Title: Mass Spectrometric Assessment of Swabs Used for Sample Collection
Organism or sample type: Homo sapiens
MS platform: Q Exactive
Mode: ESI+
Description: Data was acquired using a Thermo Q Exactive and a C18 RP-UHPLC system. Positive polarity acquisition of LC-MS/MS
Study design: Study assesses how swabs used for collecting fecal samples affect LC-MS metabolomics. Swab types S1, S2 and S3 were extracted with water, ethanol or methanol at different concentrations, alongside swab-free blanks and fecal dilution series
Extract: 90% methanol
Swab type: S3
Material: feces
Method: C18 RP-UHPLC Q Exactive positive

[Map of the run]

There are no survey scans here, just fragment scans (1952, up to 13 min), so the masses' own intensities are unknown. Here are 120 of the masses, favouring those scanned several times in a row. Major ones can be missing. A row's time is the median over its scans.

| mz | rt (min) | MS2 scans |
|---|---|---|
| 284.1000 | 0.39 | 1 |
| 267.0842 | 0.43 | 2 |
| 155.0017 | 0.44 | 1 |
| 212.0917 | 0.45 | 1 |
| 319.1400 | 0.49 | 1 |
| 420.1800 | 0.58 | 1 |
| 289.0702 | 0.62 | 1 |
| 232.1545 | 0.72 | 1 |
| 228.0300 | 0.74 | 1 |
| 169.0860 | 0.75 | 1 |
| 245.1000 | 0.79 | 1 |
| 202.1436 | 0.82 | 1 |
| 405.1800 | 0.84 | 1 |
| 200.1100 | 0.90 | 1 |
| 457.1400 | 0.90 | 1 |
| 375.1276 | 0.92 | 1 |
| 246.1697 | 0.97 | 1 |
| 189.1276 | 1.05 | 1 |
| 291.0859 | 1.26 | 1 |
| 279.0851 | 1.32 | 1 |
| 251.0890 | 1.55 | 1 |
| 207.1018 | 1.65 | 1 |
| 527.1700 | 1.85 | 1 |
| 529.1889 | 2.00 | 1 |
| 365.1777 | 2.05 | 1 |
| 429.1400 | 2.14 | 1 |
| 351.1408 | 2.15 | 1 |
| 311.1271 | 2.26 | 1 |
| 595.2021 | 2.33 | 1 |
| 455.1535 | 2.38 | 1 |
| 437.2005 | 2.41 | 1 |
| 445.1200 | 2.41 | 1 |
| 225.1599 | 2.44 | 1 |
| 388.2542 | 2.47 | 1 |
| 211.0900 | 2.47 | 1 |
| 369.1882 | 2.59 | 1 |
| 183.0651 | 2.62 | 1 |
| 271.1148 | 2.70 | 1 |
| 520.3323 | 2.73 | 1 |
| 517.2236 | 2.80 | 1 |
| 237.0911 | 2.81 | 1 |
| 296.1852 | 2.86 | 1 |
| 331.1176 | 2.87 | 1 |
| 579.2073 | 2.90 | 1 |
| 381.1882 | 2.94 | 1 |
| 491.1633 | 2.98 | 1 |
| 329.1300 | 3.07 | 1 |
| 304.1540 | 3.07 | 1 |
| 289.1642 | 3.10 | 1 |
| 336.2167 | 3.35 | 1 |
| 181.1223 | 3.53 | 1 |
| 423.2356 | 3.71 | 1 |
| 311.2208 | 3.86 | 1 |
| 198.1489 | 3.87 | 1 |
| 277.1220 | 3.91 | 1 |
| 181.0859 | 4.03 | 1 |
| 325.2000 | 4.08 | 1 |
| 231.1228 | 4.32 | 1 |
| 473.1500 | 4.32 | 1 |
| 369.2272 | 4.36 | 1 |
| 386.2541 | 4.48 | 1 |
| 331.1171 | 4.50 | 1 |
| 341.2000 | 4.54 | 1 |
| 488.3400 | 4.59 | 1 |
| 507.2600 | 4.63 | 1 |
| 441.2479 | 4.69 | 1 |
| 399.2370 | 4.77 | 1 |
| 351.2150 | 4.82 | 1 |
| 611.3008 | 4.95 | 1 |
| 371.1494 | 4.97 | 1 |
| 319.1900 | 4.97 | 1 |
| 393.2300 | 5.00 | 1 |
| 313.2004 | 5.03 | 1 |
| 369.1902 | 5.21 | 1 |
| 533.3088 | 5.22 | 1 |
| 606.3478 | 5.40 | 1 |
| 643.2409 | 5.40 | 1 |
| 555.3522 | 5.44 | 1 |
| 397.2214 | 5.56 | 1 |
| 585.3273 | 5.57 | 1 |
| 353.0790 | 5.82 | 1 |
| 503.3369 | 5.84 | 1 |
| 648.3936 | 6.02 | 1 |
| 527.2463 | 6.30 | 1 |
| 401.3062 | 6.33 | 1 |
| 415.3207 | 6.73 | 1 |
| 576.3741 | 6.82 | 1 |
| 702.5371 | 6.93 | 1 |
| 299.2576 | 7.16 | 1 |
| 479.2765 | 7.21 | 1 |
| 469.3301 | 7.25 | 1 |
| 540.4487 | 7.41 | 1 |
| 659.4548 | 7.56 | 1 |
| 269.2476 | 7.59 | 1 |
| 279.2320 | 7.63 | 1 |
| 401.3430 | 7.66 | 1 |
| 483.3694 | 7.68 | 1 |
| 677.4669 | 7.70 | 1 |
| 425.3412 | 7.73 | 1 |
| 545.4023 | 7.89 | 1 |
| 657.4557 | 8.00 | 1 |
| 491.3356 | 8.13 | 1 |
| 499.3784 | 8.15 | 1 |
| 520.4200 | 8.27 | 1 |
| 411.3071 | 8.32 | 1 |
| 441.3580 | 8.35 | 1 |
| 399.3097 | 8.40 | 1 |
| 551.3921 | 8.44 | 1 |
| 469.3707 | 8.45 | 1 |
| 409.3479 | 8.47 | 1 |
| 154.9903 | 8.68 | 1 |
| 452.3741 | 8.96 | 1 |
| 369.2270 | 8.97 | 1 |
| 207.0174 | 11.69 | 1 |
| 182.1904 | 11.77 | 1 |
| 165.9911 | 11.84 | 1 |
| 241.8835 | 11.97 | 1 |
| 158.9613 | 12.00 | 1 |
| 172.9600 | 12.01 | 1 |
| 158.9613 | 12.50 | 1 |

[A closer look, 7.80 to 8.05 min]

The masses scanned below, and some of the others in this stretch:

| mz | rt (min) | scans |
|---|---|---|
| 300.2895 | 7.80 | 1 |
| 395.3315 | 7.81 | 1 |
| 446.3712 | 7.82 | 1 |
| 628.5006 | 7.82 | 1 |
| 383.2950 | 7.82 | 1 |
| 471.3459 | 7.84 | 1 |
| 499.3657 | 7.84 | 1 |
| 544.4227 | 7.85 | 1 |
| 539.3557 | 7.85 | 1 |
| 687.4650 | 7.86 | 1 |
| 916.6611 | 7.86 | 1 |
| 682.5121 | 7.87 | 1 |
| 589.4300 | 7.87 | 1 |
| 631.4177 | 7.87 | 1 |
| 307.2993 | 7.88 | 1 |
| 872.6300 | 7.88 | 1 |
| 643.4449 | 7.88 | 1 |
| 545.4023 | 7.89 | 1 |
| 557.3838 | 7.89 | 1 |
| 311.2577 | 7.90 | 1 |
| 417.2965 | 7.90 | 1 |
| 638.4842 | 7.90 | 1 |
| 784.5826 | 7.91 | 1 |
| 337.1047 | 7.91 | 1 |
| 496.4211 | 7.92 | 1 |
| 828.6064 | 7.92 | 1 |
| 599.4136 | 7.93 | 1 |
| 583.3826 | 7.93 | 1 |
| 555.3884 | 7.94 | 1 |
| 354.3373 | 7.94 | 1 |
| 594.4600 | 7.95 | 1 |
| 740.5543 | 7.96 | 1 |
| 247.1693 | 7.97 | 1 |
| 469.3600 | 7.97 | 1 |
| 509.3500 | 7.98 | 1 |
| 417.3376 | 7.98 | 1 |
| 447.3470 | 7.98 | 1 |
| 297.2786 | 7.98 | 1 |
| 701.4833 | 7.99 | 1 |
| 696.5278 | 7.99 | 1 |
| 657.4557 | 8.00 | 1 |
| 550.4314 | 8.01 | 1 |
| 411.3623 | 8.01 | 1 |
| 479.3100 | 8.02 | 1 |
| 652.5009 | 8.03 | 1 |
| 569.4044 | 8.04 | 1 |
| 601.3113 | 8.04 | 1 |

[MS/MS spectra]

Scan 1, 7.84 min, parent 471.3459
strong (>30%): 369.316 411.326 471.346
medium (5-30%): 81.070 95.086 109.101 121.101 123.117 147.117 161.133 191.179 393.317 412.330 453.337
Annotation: Precursor ion composition C30H47O4+; no structure assigned.

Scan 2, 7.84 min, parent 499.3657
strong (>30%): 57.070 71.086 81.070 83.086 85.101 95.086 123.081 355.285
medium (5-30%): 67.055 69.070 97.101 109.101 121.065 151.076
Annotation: Low-mass fragments fit 123.081 C8H11O+, 95.086 C7H11+, 81.070 C6H9+, 71.086 C5H11+, 57.070 C4H9+. Ranked ion formulas (unconfirmed): C27H52N2O4P+ 0.24.

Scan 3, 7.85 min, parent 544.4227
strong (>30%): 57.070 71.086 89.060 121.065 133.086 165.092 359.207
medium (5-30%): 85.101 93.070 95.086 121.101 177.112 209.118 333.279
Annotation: C30H58NO7+; most likely C30H54O7 as [M+NH4]+. No structure assigned. Confidence 0.98. Likely class: Benzene and substituted derivatives.

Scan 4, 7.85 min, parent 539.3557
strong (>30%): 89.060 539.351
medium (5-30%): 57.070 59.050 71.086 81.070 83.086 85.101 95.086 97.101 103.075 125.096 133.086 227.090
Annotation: Low-mass fragments fit 95.086 C7H11+, 89.060 C4H9O2+, 81.070 C6H9+, 71.086 C5H11+, 57.070 C4H9+. Possible markers: 89.060 (polyethylene glycol unit). Ranked ion formulas (unconfirmed): C30H51O8+ 0.12.

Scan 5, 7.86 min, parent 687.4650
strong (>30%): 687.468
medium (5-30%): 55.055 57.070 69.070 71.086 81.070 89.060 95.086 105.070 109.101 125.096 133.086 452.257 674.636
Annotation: Low-mass fragments fit 95.086 C7H11+, 89.060 C4H9O2+, 81.070 C6H9+, 71.086 C5H11+, 57.070 C4H9+. Possible markers: 89.060 (polyethylene glycol unit). Ranked ion formulas (unconfirmed): C37H67O11+ 0.11.

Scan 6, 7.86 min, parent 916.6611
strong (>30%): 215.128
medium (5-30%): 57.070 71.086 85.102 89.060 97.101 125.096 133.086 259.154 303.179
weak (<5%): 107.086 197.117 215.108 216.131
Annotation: Low-mass fragments fit 97.101 C7H13+, 89.060 C4H9O2+, 85.102 C6H13+, 71.086 C5H11+, 57.070 C4H9+. Possible markers: 89.060 (polyethylene glycol unit).

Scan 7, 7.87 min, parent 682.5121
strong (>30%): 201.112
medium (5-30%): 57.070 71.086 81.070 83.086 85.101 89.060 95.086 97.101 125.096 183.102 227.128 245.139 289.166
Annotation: Best ion formula, uncertain: C35H72NO11+. Confidence 0.58.

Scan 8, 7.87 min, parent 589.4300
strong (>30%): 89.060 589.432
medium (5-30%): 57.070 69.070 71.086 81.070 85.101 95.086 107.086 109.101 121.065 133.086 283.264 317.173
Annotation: Low-mass fragments fit 95.086 C7H11+, 89.060 C4H9O2+, 81.070 C6H9+, 71.086 C5H11+, 57.070 C4H9+. Possible markers: 89.060 (polyethylene glycol unit).

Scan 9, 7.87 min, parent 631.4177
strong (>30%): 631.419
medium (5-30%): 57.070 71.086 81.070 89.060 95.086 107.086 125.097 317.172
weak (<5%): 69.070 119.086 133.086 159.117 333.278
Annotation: Low-mass fragments fit 107.086 C8H11+, 95.086 C7H11+, 89.060 C4H9O2+, 81.070 C6H9+, 71.086 C5H11+. Possible markers: 89.060 (polyethylene glycol unit). Ranked ion formulas (unconfirmed): C35H60NaO8+ 0.27; C37H59O8+ 0.08.

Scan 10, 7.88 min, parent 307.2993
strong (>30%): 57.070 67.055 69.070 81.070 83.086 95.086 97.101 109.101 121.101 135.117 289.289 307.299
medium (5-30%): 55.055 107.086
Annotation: Ion formula C21H39O+; adduct and structure open. Confidence 0.99.

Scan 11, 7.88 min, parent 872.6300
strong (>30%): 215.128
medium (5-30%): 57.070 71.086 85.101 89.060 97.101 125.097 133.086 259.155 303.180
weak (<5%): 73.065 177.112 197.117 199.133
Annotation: Best ion formula, uncertain: C44H90NO15+. This ion alone may not settle the call. Confidence 0.69.

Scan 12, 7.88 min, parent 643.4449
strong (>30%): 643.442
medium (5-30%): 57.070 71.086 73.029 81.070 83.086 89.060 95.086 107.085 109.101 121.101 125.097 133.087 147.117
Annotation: Low-mass fragments fit 95.086 C7H11+, 89.060 C4H9O2+, 83.086 C6H11+, 81.070 C6H9+, 57.070 C4H9+. Possible markers: 89.060 (polyethylene glycol unit).

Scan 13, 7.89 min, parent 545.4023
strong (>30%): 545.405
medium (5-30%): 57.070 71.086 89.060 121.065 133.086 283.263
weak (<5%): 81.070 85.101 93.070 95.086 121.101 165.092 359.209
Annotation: C28H58NaO8+; most likely C28H58O8 as [M+Na]+. No structure assigned. This ion alone may not settle the call. Confidence 0.89.

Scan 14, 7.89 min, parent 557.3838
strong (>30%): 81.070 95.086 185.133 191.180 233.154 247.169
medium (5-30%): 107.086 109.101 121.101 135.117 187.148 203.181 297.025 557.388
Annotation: C34H53O6+; most likely C34H52O6 as [M+H]+. No structure assigned. Confidence 0.94.

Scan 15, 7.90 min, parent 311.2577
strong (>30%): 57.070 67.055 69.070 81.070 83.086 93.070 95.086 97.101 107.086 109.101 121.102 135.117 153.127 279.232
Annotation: Ion formula C19H35O3+; adduct and structure open. Confidence 1.00.

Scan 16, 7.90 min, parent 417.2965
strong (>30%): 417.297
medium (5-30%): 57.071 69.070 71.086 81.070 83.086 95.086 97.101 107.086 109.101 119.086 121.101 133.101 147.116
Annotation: C24H42NaO4+; most likely C24H42O4 as [M+Na]+. No structure assigned. Confidence 0.75.

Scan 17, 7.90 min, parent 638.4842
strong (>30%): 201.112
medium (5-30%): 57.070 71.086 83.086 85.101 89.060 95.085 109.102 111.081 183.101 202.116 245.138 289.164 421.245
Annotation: Best ion formula, uncertain: C33H68NO10+. Confidence 0.54.

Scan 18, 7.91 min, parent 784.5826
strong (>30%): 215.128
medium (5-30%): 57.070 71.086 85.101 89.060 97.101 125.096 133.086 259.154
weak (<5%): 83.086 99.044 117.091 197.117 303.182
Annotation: Best ion formula, uncertain: C40H82NO13+. Confidence 0.50.

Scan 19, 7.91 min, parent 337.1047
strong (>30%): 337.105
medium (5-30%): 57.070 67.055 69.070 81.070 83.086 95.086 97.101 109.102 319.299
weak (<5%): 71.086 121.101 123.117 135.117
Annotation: C18H18NaO5+; most likely C18H18O5 as [M+Na]+. No structure assigned. Confidence 0.81.

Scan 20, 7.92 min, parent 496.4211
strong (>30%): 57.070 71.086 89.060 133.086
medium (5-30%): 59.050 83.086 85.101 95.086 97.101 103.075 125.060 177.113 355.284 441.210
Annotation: [M+NH4]+ of C26H54O7; a weak lead is 3,6,9,12,15,18-Hexaoxadotriacontan-1-ol, CCCCCCCCCCCCCCOCCOCCOCCOCCOCCOCCO or something close to it. Confidence 0.62.

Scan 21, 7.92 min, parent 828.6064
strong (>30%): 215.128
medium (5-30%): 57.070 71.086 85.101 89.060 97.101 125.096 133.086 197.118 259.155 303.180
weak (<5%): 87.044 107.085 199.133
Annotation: Low-mass fragments fit 97.101 C7H13+, 89.060 C4H9O2+, 85.101 C6H13+, 71.086 C5H11+, 57.070 C4H9+. Possible markers: 89.060 (polyethylene glycol unit).

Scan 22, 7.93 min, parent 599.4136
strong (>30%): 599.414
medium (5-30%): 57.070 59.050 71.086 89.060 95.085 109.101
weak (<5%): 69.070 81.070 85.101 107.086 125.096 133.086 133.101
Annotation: Low-mass fragments fit 109.101 C8H13+, 95.085 C7H11+, 89.060 C4H9O2+, 59.050 C3H7O+, 57.070 C4H9+. Possible markers: 89.060 (polyethylene glycol unit). Ranked ion formulas (unconfirmed): C33H59O9+ 0.38.

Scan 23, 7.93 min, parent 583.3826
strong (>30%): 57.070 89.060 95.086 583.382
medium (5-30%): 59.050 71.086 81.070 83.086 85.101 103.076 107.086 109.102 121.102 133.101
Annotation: Low-mass fragments fit 95.086 C7H11+, 89.060 C4H9O2+, 81.070 C6H9+, 59.050 C3H7O+, 57.070 C4H9+. Possible markers: 89.060 (polyethylene glycol unit). Ranked ion formulas (unconfirmed): C32H55O9+ 0.45.

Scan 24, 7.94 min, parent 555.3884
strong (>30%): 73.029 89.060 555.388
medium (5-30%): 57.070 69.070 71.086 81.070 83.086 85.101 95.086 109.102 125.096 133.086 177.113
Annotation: Low-mass fragments fit 89.060 C4H9O2+, 85.101 C6H13+, 73.029 C3H5O2+, 71.086 C5H11+, 57.070 C4H9+. Possible markers: 89.060 (polyethylene glycol unit). Ranked ion formulas (unconfirmed): C31H55O8+ 0.82. The first would be C31H54O8 as [M+H]+.

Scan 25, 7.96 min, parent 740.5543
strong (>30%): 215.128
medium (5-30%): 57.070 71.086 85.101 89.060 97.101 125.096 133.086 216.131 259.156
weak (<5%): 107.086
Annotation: Low-mass fragments fit 97.101 C7H13+, 89.060 C4H9O2+, 85.101 C6H13+, 71.086 C5H11+, 57.070 C4H9+. Possible markers: 89.060 (polyethylene glycol unit). Ranked ion formulas (unconfirmed): C38H78NO12+ 0.14.

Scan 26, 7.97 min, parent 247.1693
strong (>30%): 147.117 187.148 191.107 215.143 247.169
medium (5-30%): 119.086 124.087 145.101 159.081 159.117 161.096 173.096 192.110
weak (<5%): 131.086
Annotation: Mass differences fit CH4O to 215.143, C4H8 to 191.107, C2H4O2 to 187.148. Best ion formula, uncertain: C16H23O2+. This spectrum alone may not be enough to confirm it. Confidence 0.58.

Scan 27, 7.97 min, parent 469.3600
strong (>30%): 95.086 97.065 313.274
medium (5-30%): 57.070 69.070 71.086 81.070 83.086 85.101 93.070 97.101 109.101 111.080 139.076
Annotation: Low-mass fragments fit 97.065 C6H9O+, 95.086 C7H11+, 83.086 C6H11+, 71.086 C5H11+, 57.070 C4H9+.

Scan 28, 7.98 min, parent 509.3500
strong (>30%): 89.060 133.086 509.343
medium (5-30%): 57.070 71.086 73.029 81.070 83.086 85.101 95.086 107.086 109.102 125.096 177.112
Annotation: Low-mass fragments fit 95.086 C7H11+, 89.060 C4H9O2+, 81.070 C6H9+, 71.086 C5H11+, 57.070 C4H9+. Possible markers: 89.060 (polyethylene glycol unit). Ranked ion formulas (unconfirmed): C26H53O7S+ 0.27.

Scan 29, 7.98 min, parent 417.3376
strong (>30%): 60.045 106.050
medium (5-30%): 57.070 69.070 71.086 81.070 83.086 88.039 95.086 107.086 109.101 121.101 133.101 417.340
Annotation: Low-mass fragments fit 106.050 C3H8NO3+, 95.086 C7H11+, 83.086 C6H11+, 81.070 C6H9+, 60.045 C2H6NO+.

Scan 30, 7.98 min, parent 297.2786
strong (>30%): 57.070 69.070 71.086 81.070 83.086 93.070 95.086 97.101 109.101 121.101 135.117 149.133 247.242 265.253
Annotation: Mass differences fit CH4O to 265.253. Tentatively the lipid FA 18:1 methyl ester (C19H36O2, [M+H]+). Confidence 0.65.

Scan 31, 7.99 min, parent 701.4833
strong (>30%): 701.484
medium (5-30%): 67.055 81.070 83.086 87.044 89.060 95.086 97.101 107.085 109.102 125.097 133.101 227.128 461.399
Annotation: Best ion formula, uncertain: C36H70NaO11+. This ion alone may not settle the call. Confidence 0.73.

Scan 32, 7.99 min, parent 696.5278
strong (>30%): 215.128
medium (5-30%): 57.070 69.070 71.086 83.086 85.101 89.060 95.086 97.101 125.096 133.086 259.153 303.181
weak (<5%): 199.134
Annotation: C36H74NO11+; most likely C36H70O11 as [M+NH4]+. No structure assigned. Confidence 0.78.
Candidates for C36H70O11 [M+NH4]+, with the chance of each: CCCCCCCCCCCCCOCCOCCOCCOCCOCCOCCOCCOC(=O)CCCCCCCC(=O)O (in silico) (0.12) | other (0.88)

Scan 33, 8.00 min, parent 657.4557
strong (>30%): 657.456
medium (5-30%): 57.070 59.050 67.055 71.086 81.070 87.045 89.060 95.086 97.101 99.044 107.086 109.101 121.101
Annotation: Low-mass fragments fit 109.101 C8H13+, 107.086 C8H11+, 95.086 C7H11+, 87.045 C4H7O2+, 59.050 C3H7O+. Ranked ion formulas (unconfirmed): C36H65O10+ 0.65. The first would be C36H64O10 as [M+H]+.

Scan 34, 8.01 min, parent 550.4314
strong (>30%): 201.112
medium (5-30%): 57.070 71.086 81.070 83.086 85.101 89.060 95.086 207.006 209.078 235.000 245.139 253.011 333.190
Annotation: Low-mass fragments fit 95.086 C7H11+, 85.101 C6H13+, 83.086 C6H11+, 71.086 C5H11+, 57.070 C4H9+. Ranked ion formulas (unconfirmed): C29H60NO8+ 0.20.

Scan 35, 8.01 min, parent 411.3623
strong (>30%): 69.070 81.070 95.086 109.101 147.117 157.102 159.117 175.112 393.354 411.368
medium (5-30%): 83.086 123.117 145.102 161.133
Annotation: Low-mass fragments fit 159.117 C12H15+, 109.101 C8H13+, 95.086 C7H11+, 81.070 C6H9+, 69.070 C5H9+.

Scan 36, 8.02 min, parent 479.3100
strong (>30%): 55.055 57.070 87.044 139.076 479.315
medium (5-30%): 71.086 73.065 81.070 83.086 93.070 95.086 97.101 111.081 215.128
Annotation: Low-mass fragments fit 95.086 C7H11+, 87.044 C4H7O2+, 71.086 C5H11+, 57.070 C4H9+, 55.055 C4H7+. Ranked ion formulas (unconfirmed): C26H43N2O6+ 0.14.

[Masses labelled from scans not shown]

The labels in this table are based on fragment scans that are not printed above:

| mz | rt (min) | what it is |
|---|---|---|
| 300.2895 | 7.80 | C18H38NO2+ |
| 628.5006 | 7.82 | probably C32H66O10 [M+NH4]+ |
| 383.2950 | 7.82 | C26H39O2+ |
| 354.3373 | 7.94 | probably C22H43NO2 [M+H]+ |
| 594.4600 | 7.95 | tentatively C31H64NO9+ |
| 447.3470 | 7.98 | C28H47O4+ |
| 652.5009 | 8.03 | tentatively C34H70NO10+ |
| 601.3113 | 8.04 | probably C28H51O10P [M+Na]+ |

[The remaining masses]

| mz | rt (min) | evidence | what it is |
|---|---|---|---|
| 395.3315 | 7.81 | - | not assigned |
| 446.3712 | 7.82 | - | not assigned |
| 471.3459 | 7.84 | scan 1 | C30H47O4+ |
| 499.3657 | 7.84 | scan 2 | not assigned |
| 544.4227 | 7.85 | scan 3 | probably C30H54O7 [M+NH4]+ |
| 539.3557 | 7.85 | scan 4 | not assigned |
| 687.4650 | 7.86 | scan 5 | not assigned |
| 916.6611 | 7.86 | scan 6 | not assigned |
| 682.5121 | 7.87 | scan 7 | tentatively C35H72NO11+ |
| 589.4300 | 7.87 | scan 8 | not assigned |
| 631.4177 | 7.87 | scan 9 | not assigned |
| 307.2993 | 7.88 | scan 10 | C21H39O+ |
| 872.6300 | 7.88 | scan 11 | tentatively C44H90NO15+ |
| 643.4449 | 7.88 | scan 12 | not assigned |
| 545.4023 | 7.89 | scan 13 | probably C28H58O8 [M+Na]+ |
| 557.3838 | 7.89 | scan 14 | probably C34H52O6 [M+H]+ |
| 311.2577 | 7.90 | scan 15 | C19H35O3+ |
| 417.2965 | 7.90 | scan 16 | probably C24H42O4 [M+Na]+ |
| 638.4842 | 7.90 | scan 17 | tentatively C33H68NO10+ |
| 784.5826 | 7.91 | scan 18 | tentatively C40H82NO13+ |
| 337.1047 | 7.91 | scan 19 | probably C18H18O5 [M+Na]+ |
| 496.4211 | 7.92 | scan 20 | tentatively 3,6,9,12,15,18-Hexaoxadotriacontan-1-ol or an isomer, C26H54O7 [M+NH4]+, usually a lab contaminant |
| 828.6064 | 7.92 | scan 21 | not assigned |
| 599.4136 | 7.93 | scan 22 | not assigned |
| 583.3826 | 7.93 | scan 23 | not assigned |
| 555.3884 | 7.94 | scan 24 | not assigned |
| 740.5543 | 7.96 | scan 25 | not assigned |
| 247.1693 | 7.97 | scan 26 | tentatively C16H23O2+ |
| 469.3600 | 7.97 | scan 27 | not assigned |
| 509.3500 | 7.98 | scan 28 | not assigned |
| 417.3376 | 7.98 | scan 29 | not assigned |
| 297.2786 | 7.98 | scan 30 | tentatively FA 18:1 methyl ester, C19H36O2 [M+H]+ |
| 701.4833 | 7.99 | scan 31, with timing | probably [M+Na]+ of the molecule that gives 696.5278 (C36H70O11) |
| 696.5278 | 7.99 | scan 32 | probably C36H70O11 [M+NH4]+ |
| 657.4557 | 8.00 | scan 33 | not assigned |
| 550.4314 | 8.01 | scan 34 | not assigned |
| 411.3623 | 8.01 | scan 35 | not assigned |
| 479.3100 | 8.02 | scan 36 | not assigned |
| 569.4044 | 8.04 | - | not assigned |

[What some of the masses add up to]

- At 7.99 min, 2 masses probably come from one molecule, C36H70O11: 696.5278 [M+NH4]+ and 701.4833 [M+Na]+.